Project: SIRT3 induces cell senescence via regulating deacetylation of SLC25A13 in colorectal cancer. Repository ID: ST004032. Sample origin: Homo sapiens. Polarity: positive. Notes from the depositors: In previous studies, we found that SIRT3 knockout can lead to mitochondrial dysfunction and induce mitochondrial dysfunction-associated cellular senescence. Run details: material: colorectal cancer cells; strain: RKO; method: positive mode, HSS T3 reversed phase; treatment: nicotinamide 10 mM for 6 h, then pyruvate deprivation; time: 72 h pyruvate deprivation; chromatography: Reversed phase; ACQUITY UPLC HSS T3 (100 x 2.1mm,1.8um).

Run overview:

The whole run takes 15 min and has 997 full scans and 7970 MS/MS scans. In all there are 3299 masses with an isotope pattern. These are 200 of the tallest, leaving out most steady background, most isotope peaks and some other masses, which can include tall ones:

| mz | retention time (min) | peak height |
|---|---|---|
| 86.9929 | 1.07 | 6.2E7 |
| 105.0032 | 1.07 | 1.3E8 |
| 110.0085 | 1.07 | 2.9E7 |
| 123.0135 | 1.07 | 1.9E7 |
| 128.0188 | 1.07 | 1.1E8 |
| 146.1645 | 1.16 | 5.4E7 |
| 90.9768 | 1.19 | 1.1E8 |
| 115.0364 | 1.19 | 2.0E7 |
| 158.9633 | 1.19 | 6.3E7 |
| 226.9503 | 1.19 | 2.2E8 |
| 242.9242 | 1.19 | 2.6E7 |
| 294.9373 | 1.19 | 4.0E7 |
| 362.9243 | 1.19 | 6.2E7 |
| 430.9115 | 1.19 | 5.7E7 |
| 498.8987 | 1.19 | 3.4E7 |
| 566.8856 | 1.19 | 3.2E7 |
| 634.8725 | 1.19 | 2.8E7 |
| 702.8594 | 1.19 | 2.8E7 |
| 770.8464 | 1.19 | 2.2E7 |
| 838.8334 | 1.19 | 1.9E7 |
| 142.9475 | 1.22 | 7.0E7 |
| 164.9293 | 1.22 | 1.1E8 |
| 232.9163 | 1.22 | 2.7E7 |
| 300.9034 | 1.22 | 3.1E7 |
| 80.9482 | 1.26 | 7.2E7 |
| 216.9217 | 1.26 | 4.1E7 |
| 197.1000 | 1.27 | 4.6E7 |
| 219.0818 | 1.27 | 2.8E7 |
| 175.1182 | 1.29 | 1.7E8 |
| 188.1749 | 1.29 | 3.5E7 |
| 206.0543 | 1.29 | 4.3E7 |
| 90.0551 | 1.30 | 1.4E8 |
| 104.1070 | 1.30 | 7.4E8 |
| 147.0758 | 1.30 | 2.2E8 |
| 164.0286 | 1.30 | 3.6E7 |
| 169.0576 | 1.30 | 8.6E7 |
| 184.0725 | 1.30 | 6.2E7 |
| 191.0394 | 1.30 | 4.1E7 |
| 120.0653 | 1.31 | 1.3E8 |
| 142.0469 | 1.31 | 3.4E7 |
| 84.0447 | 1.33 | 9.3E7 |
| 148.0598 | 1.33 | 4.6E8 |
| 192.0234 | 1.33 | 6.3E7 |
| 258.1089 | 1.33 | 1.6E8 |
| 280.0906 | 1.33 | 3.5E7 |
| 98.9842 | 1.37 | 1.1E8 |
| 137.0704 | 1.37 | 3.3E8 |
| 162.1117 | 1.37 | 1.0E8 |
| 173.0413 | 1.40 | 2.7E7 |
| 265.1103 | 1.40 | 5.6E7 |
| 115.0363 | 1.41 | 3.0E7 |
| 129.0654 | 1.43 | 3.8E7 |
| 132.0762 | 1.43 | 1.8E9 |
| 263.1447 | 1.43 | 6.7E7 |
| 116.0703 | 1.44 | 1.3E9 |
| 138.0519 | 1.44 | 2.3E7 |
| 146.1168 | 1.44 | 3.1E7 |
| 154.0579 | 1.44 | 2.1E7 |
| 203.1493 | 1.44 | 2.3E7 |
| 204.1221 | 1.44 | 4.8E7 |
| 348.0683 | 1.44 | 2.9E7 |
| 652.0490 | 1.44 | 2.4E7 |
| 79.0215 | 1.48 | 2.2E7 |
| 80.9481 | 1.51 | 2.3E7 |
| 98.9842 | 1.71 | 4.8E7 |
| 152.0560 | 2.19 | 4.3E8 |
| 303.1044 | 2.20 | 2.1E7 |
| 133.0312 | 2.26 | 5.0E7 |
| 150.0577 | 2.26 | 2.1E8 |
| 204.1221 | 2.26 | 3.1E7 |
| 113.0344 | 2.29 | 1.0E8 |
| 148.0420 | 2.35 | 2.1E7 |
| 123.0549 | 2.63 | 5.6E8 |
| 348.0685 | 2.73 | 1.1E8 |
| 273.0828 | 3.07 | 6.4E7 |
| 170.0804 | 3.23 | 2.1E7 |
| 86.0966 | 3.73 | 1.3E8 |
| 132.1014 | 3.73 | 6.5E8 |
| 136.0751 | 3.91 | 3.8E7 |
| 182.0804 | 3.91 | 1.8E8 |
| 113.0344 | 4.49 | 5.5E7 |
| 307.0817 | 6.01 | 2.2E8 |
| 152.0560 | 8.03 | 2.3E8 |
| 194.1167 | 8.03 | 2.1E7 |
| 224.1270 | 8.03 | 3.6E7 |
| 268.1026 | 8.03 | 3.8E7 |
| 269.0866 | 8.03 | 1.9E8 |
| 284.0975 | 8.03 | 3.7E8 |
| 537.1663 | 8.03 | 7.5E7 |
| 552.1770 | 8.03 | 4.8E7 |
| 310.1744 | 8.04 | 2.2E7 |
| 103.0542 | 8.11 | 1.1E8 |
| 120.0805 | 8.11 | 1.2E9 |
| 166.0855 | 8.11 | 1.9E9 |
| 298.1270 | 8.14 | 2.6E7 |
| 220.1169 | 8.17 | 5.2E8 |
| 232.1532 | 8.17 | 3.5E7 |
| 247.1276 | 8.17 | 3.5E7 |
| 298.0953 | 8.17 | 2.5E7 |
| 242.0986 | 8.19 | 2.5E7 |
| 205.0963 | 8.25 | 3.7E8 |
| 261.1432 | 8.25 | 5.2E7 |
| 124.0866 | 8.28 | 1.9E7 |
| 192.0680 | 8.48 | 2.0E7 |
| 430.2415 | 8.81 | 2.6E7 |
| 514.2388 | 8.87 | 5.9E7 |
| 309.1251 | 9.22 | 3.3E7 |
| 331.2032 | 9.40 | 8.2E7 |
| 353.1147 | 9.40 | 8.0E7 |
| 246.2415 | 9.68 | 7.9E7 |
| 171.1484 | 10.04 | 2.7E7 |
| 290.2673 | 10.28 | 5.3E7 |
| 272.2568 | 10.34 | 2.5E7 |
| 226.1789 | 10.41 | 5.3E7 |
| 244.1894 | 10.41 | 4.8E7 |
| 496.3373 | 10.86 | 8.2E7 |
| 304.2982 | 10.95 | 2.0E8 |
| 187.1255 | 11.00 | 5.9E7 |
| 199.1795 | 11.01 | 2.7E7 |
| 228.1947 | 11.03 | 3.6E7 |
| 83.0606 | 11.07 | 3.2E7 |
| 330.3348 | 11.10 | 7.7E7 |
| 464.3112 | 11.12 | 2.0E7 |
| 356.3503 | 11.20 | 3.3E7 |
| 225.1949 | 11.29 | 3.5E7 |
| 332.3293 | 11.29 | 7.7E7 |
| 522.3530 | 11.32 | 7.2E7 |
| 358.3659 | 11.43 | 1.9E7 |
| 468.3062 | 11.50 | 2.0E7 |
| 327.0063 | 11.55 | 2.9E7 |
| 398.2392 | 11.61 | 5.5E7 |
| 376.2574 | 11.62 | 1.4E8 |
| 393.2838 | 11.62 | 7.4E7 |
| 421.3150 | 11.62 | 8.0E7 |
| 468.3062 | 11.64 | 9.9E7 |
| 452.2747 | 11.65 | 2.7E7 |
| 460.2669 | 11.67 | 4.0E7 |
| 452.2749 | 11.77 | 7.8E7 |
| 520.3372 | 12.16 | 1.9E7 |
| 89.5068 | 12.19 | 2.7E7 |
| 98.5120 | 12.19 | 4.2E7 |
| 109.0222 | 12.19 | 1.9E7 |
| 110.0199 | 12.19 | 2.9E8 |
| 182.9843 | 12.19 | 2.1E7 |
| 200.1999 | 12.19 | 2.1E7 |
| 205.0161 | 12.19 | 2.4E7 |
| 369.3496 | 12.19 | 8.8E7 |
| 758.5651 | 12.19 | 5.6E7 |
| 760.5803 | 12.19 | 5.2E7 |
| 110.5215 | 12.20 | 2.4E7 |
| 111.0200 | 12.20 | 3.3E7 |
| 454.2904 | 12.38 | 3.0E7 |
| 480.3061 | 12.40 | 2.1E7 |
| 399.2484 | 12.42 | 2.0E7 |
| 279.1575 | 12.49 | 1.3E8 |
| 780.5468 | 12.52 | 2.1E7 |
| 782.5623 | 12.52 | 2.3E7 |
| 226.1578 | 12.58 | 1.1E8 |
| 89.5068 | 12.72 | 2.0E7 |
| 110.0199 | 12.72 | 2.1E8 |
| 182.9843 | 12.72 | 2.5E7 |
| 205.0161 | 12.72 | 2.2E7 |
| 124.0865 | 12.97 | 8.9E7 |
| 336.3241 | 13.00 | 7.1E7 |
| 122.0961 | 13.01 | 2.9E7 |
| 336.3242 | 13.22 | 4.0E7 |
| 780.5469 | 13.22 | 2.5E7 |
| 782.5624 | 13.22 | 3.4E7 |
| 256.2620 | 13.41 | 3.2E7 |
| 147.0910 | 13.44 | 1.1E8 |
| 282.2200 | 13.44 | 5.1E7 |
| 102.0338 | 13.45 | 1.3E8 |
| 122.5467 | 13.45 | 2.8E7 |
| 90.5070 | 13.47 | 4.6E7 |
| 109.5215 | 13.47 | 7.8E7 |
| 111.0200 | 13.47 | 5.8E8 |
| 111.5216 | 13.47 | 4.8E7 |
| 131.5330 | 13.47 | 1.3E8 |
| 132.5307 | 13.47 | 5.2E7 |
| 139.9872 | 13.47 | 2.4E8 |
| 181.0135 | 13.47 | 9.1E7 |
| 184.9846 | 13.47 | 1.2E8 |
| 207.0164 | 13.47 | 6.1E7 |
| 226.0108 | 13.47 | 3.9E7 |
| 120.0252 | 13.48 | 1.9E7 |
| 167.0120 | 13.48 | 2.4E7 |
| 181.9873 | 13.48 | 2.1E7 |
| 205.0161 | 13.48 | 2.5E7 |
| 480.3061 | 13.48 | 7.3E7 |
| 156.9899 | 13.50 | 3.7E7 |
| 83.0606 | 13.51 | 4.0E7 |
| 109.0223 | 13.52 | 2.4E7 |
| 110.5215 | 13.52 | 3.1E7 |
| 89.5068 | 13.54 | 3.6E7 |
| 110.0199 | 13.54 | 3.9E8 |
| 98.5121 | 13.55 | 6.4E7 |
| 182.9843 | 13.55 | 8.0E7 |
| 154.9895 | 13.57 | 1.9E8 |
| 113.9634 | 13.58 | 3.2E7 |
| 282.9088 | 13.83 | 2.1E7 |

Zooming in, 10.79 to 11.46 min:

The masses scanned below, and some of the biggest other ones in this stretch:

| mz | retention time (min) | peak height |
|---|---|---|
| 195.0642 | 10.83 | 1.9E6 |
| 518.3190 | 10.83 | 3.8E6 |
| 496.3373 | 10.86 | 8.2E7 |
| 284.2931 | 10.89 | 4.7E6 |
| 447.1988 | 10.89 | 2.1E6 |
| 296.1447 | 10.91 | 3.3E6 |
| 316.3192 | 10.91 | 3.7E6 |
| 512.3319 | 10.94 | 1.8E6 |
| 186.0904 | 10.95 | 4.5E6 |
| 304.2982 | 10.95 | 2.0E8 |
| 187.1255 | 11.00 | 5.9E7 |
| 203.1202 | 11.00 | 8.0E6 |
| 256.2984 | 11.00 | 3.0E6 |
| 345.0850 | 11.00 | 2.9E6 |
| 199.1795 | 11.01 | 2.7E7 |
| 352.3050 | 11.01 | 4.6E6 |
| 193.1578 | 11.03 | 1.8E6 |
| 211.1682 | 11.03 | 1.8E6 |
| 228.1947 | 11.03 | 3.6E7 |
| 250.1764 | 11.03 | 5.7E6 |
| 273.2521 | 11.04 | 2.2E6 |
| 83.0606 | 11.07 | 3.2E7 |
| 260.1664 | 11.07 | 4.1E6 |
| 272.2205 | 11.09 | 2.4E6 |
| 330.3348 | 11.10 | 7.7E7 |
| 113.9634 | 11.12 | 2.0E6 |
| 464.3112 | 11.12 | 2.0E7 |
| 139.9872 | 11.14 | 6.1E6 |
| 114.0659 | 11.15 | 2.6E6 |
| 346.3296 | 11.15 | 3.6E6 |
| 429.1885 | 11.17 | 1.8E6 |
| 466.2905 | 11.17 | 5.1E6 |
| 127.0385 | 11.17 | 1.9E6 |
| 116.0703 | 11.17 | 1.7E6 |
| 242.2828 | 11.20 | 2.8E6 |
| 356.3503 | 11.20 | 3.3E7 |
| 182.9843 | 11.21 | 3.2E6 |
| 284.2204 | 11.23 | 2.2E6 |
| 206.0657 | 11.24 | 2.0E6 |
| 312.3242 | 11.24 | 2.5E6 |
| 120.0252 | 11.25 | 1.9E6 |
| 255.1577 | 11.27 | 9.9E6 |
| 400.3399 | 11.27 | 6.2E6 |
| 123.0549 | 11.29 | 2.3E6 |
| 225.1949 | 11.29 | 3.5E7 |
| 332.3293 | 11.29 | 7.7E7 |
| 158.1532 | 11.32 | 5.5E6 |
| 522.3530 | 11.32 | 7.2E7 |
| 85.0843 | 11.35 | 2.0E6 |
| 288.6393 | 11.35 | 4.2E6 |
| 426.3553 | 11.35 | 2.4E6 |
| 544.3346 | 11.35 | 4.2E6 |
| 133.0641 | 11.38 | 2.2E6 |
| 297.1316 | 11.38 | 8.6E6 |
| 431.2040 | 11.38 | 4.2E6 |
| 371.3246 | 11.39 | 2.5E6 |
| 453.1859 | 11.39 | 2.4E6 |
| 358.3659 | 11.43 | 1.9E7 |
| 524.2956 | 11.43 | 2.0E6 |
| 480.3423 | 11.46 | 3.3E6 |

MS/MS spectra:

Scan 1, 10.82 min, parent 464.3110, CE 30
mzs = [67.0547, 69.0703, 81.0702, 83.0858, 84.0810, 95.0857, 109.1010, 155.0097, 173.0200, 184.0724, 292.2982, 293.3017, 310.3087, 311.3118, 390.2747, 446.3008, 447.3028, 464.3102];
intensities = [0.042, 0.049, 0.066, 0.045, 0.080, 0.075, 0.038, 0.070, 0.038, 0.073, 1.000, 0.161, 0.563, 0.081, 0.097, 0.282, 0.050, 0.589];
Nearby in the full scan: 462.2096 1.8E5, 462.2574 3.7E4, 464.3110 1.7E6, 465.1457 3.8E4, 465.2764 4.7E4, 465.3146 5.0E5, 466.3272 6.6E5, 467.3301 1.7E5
By mass alone: 95.0857 C7H11+, 84.0810 C5H10N+, 81.0702 C6H9+. No formula scored well. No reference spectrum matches.

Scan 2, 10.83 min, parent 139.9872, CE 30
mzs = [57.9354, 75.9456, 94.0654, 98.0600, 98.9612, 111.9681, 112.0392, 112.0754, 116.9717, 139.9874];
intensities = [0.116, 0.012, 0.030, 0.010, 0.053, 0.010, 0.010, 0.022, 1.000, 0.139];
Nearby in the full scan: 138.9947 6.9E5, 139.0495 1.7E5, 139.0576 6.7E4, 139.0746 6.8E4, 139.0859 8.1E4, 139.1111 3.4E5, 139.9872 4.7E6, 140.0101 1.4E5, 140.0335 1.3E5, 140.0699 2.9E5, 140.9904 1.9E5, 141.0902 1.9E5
Reads as inorganic or metal-containing ion.

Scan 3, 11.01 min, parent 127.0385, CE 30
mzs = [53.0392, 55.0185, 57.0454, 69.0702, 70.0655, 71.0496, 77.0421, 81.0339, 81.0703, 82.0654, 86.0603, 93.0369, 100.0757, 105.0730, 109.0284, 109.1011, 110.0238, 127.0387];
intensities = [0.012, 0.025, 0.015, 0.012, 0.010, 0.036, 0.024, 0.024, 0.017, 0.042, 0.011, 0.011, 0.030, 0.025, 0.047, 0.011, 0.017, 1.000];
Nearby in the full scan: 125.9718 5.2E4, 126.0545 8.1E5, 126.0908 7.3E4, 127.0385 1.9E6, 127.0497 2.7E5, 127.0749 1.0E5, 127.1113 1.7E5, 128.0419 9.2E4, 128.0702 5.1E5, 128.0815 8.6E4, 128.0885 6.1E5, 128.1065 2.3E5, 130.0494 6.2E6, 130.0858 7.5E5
Neutral losses: H2O to 109.0284, CH2O2 to 81.0339, C2H2O3 to 53.0392. By mass alone: 109.0284 C6H5O2+, 81.0339 C5H5O+, 71.0496 C4H7O+. No formula scored well. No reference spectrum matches.

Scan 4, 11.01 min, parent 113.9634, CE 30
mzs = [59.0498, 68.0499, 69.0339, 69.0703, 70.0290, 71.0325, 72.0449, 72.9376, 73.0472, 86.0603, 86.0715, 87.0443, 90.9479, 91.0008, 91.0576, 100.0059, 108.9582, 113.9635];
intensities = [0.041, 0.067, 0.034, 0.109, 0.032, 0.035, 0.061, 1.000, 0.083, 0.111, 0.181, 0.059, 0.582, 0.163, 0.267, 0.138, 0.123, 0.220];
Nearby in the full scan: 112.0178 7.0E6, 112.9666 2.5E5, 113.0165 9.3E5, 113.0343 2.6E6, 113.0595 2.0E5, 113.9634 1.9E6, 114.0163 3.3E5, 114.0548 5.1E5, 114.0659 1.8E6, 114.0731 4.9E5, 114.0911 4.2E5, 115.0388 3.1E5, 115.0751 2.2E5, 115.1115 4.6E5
No formula scored well. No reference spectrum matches. The spectrum may be mixed.

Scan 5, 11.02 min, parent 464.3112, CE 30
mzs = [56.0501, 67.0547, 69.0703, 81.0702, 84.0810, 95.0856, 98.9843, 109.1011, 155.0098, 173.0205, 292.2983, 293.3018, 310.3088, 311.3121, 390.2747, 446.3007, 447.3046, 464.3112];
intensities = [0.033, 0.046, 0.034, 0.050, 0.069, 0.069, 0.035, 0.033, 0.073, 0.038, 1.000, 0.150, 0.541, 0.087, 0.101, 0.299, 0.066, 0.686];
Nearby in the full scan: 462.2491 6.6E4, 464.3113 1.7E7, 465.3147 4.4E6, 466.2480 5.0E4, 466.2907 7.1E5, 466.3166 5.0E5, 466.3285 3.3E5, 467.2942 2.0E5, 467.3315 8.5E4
Composition C23H47NO6P+; not identified further.

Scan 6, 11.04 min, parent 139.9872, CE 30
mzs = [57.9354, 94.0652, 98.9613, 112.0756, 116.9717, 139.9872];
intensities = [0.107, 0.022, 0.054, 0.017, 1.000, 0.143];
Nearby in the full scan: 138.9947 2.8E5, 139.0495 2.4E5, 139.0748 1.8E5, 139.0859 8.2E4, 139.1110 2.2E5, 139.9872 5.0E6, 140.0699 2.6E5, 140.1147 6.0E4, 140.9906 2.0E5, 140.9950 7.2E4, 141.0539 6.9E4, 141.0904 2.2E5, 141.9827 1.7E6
Reads as inorganic or metal-containing ion.

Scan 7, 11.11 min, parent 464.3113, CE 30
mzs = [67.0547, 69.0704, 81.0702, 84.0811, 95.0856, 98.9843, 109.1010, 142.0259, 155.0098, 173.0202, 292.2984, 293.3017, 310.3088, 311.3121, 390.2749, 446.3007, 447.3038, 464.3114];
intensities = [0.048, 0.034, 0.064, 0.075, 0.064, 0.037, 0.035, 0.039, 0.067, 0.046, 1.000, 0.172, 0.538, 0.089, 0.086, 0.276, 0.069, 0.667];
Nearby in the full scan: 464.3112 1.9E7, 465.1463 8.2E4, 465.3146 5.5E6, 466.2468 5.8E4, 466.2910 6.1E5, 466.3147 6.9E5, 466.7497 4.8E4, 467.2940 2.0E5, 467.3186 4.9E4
Composition C23H47NO6P+; not identified further.

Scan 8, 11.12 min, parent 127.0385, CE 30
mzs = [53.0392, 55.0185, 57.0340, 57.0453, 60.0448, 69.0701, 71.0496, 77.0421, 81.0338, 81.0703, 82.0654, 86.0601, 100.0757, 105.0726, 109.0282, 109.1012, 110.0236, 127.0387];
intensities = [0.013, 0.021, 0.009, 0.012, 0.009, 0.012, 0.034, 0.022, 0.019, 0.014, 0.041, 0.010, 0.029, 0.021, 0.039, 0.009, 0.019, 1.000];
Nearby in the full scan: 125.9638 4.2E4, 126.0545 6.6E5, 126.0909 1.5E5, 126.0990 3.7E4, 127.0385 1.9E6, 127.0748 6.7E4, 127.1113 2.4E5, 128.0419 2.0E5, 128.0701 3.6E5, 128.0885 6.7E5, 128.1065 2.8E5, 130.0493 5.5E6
Neutral losses: H2O to 109.0282, CH2O2 to 81.0338, C2H2O3 to 53.0392. Composition C6H7O3+; not identified further.

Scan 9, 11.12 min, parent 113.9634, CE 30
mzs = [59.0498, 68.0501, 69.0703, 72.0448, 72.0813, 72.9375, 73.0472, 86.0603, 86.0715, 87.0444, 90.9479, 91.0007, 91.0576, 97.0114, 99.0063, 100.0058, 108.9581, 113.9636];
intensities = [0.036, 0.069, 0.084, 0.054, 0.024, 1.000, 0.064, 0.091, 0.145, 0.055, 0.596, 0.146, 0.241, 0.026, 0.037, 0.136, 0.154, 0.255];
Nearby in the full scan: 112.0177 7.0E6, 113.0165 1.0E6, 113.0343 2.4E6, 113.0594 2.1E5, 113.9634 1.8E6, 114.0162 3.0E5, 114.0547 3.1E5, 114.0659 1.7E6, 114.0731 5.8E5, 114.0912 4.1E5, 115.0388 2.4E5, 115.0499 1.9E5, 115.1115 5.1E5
No formula scored well. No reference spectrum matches. The spectrum may be mixed.

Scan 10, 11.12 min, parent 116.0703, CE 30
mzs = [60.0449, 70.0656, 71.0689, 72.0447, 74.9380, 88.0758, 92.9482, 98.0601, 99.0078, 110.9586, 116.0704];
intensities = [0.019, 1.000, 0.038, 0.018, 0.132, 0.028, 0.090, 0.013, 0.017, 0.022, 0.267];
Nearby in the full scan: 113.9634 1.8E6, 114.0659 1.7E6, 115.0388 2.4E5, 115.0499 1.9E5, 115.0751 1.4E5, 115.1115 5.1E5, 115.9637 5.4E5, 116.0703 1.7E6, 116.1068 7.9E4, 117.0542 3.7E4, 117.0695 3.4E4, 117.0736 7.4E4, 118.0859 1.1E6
Neutral losses: CH2O2 to 70.0656. [M+H]+ of C5H9NO2; best candidate, uncertain: Proline, O=C(O)C1CCCN1.
Structure candidates for C5H9NO2 [M+H]+, most likely first: 0.51 Proline, O=C(O)C1CCCN1 | 0.49 other

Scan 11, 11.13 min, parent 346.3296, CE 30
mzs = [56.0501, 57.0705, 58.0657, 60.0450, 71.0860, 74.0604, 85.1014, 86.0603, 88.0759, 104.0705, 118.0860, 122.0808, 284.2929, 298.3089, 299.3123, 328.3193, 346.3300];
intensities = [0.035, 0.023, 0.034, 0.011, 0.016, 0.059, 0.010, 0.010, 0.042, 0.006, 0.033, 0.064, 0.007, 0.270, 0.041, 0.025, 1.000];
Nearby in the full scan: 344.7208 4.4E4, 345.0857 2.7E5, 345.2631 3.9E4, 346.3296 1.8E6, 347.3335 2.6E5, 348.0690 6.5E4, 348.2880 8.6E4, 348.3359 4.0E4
Composition C20H44NO3+; not identified further.

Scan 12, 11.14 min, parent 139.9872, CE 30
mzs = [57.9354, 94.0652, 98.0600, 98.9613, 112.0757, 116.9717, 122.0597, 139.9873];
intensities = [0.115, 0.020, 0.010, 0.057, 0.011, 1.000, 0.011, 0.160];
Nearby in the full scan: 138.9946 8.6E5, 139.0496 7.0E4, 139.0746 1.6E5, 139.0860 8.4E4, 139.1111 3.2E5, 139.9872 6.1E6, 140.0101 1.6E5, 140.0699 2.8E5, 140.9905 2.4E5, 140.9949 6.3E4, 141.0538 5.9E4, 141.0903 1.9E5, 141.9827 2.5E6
Reads as inorganic or metal-containing ion.

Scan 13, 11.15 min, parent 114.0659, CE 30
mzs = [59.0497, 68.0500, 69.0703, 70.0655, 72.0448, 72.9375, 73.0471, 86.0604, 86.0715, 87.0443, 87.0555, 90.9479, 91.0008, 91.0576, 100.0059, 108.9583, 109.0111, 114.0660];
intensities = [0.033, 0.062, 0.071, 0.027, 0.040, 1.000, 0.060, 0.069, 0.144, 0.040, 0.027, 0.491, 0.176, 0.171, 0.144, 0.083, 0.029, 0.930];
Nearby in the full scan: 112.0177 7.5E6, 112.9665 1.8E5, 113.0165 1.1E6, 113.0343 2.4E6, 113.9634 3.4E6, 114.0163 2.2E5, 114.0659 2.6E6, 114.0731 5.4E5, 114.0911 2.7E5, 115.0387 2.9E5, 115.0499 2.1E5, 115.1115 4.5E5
Ion formula probably C4H8N3O+. The call may need more than this one scan. Much of the strong signal is not assigned to this ion. The spectrum may be mixed.

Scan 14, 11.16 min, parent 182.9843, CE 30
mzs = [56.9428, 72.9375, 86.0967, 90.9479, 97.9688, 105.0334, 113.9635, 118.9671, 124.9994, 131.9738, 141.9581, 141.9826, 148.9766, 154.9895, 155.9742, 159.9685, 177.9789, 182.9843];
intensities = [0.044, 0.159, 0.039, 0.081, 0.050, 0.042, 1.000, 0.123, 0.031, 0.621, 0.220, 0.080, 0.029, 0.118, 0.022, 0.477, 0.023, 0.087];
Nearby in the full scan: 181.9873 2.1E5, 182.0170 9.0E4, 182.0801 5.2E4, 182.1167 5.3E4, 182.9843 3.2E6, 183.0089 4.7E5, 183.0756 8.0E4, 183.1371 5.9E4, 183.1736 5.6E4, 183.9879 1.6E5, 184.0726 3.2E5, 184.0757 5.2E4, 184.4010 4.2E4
Reads as inorganic or metal-containing ion.

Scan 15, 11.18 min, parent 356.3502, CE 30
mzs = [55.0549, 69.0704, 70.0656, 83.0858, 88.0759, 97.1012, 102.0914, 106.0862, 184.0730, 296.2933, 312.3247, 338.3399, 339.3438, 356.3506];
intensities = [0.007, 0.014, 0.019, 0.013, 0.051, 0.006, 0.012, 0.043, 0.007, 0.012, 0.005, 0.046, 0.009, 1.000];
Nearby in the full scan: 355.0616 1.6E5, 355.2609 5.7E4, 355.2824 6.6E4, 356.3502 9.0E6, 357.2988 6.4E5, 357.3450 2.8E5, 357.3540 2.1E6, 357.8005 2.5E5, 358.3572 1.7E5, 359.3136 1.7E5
[M+H]+ of C22H45NO2; probably n-oleyldiethanolamine, CCCCCCCCC=CCCCCCCCCN(CCO)CCO or a near isomer.

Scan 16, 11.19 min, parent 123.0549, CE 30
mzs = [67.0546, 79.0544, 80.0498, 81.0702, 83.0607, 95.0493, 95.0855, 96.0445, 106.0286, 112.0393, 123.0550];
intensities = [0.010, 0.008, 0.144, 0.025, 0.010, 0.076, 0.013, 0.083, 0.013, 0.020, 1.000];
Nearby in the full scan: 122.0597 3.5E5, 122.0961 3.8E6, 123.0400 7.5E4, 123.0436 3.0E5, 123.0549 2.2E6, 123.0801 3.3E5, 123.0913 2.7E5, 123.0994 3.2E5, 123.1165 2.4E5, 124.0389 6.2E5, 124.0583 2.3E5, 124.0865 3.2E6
Neutral losses: HCN to 96.0445, HNCO to 80.0498. [M+H]+ of C6H6N2O; best candidate, uncertain: Nicotinamide, NC(=O)c1cccnc1.
Structure candidates for C6H6N2O [M+H]+, most likely first: 0.58 Nicotinamide, NC(=O)c1cccnc1 | 0.42 other

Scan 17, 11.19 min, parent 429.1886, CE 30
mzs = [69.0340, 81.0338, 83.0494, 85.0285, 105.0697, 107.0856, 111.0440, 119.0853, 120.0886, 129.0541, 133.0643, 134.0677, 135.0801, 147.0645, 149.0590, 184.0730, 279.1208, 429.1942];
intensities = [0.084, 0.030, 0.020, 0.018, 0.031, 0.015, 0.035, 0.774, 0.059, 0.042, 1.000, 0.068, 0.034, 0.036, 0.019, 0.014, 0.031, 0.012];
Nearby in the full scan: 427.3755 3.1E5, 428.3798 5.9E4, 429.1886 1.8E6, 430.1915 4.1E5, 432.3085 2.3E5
Ion formula probably C24H29O7+.

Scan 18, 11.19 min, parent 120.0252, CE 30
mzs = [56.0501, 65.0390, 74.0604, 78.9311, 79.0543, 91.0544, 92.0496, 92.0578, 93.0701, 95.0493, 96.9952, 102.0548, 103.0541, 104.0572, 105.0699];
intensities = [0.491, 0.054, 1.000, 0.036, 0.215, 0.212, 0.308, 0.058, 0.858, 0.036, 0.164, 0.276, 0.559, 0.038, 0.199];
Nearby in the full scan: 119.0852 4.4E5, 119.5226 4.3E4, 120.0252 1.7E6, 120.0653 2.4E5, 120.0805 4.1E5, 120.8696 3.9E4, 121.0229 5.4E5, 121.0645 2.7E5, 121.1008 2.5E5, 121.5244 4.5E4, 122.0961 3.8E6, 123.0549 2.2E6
No formula scored well. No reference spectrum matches.

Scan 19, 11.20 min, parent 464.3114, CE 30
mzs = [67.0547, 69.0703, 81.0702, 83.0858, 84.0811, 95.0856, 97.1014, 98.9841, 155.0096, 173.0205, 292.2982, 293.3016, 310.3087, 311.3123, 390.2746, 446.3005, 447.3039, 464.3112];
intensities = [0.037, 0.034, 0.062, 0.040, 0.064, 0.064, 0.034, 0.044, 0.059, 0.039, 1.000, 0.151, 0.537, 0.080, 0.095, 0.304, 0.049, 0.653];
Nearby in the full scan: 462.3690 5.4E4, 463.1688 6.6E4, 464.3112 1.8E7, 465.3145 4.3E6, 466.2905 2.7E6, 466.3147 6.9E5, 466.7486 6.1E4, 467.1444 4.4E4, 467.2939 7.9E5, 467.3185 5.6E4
Composition C23H47NO6P+; not identified further.

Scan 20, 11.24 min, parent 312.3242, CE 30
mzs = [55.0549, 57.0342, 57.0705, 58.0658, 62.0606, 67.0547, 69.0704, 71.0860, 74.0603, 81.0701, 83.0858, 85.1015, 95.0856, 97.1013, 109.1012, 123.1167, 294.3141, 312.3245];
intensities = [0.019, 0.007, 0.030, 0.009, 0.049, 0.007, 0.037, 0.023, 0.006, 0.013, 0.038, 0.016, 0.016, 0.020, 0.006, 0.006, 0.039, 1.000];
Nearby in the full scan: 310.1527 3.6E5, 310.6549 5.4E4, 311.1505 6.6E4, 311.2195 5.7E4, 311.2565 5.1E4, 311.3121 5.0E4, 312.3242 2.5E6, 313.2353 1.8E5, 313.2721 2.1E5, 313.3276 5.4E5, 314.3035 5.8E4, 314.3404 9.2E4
Neutral losses: H2O to 294.3141. C20H42NO+; most likely C20H41NO as [M+H]+. No structure assigned. Likely class: Organonitrogen compounds.
Structure candidates for C20H41NO [M+H]+, most likely first: 0.46 2-[[(Z)-octadec-9-enyl]amino]ethanol, CCCCCCCCC=CCCCCCCCCNCCO | 0.54 other

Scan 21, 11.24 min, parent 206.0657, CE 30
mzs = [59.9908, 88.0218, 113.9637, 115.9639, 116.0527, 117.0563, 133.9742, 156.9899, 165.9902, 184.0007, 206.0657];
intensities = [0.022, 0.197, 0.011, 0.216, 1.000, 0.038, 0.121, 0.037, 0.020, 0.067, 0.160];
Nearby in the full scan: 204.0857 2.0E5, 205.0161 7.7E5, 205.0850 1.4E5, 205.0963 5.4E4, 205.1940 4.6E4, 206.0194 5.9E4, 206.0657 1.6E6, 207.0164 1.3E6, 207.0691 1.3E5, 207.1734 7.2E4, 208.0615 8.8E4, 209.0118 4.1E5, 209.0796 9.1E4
Ion formula probably C8H16NOS2+. The call may need more than this one scan.
Structure candidates for C8H15NOS2 [M+H]+, most likely first: 0.12 oxiran-2-ylmethyl N,N-diethylcarbamodithioate, CCN(CC)C(=S)SCC1CO1 | 0.06 2-oxopropyl N,N-diethylcarbamodithioate, CCN(CC)C(=S)SCC(C)=O | 0.82 other

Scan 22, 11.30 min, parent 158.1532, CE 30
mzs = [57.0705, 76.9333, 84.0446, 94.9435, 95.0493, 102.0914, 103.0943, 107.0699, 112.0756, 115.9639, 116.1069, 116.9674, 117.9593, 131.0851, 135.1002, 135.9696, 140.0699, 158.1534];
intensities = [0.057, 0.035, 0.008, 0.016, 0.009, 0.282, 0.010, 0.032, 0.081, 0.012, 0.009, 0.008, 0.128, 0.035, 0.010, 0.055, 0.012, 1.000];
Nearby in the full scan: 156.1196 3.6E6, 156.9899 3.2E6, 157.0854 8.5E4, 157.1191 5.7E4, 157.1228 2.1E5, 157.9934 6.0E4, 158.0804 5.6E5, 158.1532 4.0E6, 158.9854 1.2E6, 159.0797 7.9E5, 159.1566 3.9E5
Neutral losses: C4H8 to 102.0914. C9H20NO+; most likely C9H19NO as [M+H]+. No structure assigned.

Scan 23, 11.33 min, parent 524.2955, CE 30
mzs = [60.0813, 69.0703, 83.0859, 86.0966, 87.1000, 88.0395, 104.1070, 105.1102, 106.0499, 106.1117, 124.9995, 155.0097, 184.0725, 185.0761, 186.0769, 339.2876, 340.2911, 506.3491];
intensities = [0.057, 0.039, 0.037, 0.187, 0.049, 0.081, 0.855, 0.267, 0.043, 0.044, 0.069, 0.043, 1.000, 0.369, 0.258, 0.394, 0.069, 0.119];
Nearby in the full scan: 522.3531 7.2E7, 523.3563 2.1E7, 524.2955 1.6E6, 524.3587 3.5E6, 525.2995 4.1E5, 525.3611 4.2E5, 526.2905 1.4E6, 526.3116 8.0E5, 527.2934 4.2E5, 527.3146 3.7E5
Probably LPS 18:1, C24H46NO9P, as [M+H]+. The spectrum may be mixed.

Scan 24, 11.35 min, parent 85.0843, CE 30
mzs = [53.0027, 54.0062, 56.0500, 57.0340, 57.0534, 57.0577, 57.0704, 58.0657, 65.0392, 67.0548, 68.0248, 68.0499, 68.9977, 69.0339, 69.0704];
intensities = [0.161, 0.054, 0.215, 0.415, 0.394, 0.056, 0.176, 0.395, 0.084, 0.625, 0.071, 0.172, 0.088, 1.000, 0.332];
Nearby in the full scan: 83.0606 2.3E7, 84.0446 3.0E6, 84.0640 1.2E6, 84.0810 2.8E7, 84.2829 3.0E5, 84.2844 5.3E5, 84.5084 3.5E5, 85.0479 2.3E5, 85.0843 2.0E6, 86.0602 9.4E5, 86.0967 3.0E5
Neutral losses: C2H4 to 57.0534. No formula scored well. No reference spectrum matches. The spectrum may be mixed.

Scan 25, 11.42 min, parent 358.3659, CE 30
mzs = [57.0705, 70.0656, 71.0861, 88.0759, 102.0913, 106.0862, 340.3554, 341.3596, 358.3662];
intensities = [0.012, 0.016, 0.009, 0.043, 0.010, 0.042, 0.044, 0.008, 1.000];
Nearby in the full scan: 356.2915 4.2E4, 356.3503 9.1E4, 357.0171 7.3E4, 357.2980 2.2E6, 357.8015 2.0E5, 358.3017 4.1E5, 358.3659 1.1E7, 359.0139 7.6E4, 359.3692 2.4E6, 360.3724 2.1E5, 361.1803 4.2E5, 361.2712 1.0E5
Composition C22H48NO2+; not identified further.

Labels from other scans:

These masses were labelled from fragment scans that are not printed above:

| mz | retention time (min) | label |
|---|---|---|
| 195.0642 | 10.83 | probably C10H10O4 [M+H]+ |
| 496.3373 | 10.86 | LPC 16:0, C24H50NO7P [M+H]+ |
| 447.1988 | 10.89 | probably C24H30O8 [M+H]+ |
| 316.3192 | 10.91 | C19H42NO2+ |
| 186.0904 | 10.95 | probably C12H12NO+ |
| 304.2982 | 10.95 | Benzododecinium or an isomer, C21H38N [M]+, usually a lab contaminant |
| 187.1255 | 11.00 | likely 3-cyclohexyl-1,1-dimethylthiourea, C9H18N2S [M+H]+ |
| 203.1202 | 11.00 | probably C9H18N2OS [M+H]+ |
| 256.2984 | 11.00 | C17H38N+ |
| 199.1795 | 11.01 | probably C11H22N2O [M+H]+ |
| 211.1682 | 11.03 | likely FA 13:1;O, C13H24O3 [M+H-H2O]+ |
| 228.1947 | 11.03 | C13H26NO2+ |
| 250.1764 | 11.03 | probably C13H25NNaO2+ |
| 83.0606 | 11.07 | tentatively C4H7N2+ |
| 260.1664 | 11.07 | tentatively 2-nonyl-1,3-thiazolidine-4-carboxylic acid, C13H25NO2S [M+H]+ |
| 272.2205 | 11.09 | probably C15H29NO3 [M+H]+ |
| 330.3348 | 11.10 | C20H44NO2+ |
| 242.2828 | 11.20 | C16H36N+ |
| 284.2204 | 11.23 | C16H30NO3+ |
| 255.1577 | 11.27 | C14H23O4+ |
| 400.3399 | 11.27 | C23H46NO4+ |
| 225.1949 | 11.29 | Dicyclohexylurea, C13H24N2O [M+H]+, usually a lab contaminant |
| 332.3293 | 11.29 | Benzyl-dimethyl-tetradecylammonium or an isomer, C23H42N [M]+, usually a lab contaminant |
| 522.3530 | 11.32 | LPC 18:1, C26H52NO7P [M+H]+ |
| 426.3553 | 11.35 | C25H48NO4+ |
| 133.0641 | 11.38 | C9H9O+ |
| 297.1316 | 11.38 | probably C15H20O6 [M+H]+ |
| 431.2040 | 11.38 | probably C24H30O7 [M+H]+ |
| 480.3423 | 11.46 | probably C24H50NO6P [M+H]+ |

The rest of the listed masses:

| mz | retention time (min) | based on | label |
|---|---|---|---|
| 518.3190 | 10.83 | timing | probably [M+Na]+ of the molecule that gives 496.3373 (LPC 16:0) |
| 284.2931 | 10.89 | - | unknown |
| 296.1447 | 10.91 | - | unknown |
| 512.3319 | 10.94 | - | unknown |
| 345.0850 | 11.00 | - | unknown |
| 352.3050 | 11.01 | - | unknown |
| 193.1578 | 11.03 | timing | probably [M+H-2H2O]+ of the molecule that gives 211.1682 (likely FA 13:1;O) |
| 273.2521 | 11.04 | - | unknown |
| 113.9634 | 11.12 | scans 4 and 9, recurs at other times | unknown (perhaps background, or a peak's tail) |
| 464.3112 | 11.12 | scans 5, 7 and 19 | probably C23H47NO6P+ |
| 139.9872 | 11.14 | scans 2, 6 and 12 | probably an inorganic or metal-containing ion |
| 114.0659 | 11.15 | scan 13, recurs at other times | tentatively C4H8N3O+ (the spectrum may be mixed) (perhaps background, or a peak's tail) |
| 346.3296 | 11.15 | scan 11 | probably C20H44NO3+ |
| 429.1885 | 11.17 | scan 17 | tentatively C24H29O7+ |
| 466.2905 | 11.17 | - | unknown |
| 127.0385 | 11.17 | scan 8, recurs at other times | probably C6H7O3+ (perhaps background, or a peak's tail) |
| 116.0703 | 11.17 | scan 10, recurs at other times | tentatively Proline, C5H9NO2 [M+H]+ (perhaps background, or a peak's tail) |
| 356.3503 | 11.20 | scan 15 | likely n-oleyldiethanolamine or an isomer, C22H45NO2 [M+H]+, usually a lab contaminant |
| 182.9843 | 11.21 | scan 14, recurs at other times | probably an inorganic or metal-containing ion (perhaps background, or a peak's tail) |
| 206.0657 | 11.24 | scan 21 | tentatively C8H16NOS2+ |
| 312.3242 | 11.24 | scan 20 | probably C20H41NO [M+H]+ |
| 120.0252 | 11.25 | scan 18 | unknown |
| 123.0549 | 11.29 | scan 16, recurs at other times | tentatively Nicotinamide, C6H6N2O [M+H]+ (perhaps background, or a peak's tail) |
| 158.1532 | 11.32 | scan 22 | probably C9H19NO [M+H]+ |
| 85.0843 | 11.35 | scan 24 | unknown |
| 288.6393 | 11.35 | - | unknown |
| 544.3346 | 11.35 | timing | probably [M+Na]+ of the molecule that gives 522.3530 (LPC 18:1) |
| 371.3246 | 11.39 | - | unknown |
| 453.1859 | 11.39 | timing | probably [M+Na]+ of the molecule that gives 431.2040 (C24H30O7) |
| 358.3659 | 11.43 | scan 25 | C22H48NO2+ |
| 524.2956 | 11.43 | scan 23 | likely LPS 18:1, C24H46NO9P [M+H]+ (the spectrum may be mixed) |

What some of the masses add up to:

- At 10.86 min, 2 masses probably come from one molecule, LPC 16:0 (C24H50NO7P): 496.3373 [M+H]+ and 518.3190 [M+Na]+.
- At 11.03 min, 2 masses probably come from one molecule, likely FA 13:1;O (C13H24O3): 211.1682 [M+H-H2O]+ and 193.1578 [M+H-2H2O]+.
- At 11.32 min, 2 masses probably come from one molecule, LPC 18:1 (C26H52NO7P): 522.3530 [M+H]+ and 544.3346 [M+Na]+.
- At 11.38 min, 2 masses probably come from one molecule, C24H30O7: 431.2040 [M+H]+ and 453.1859 [M+Na]+.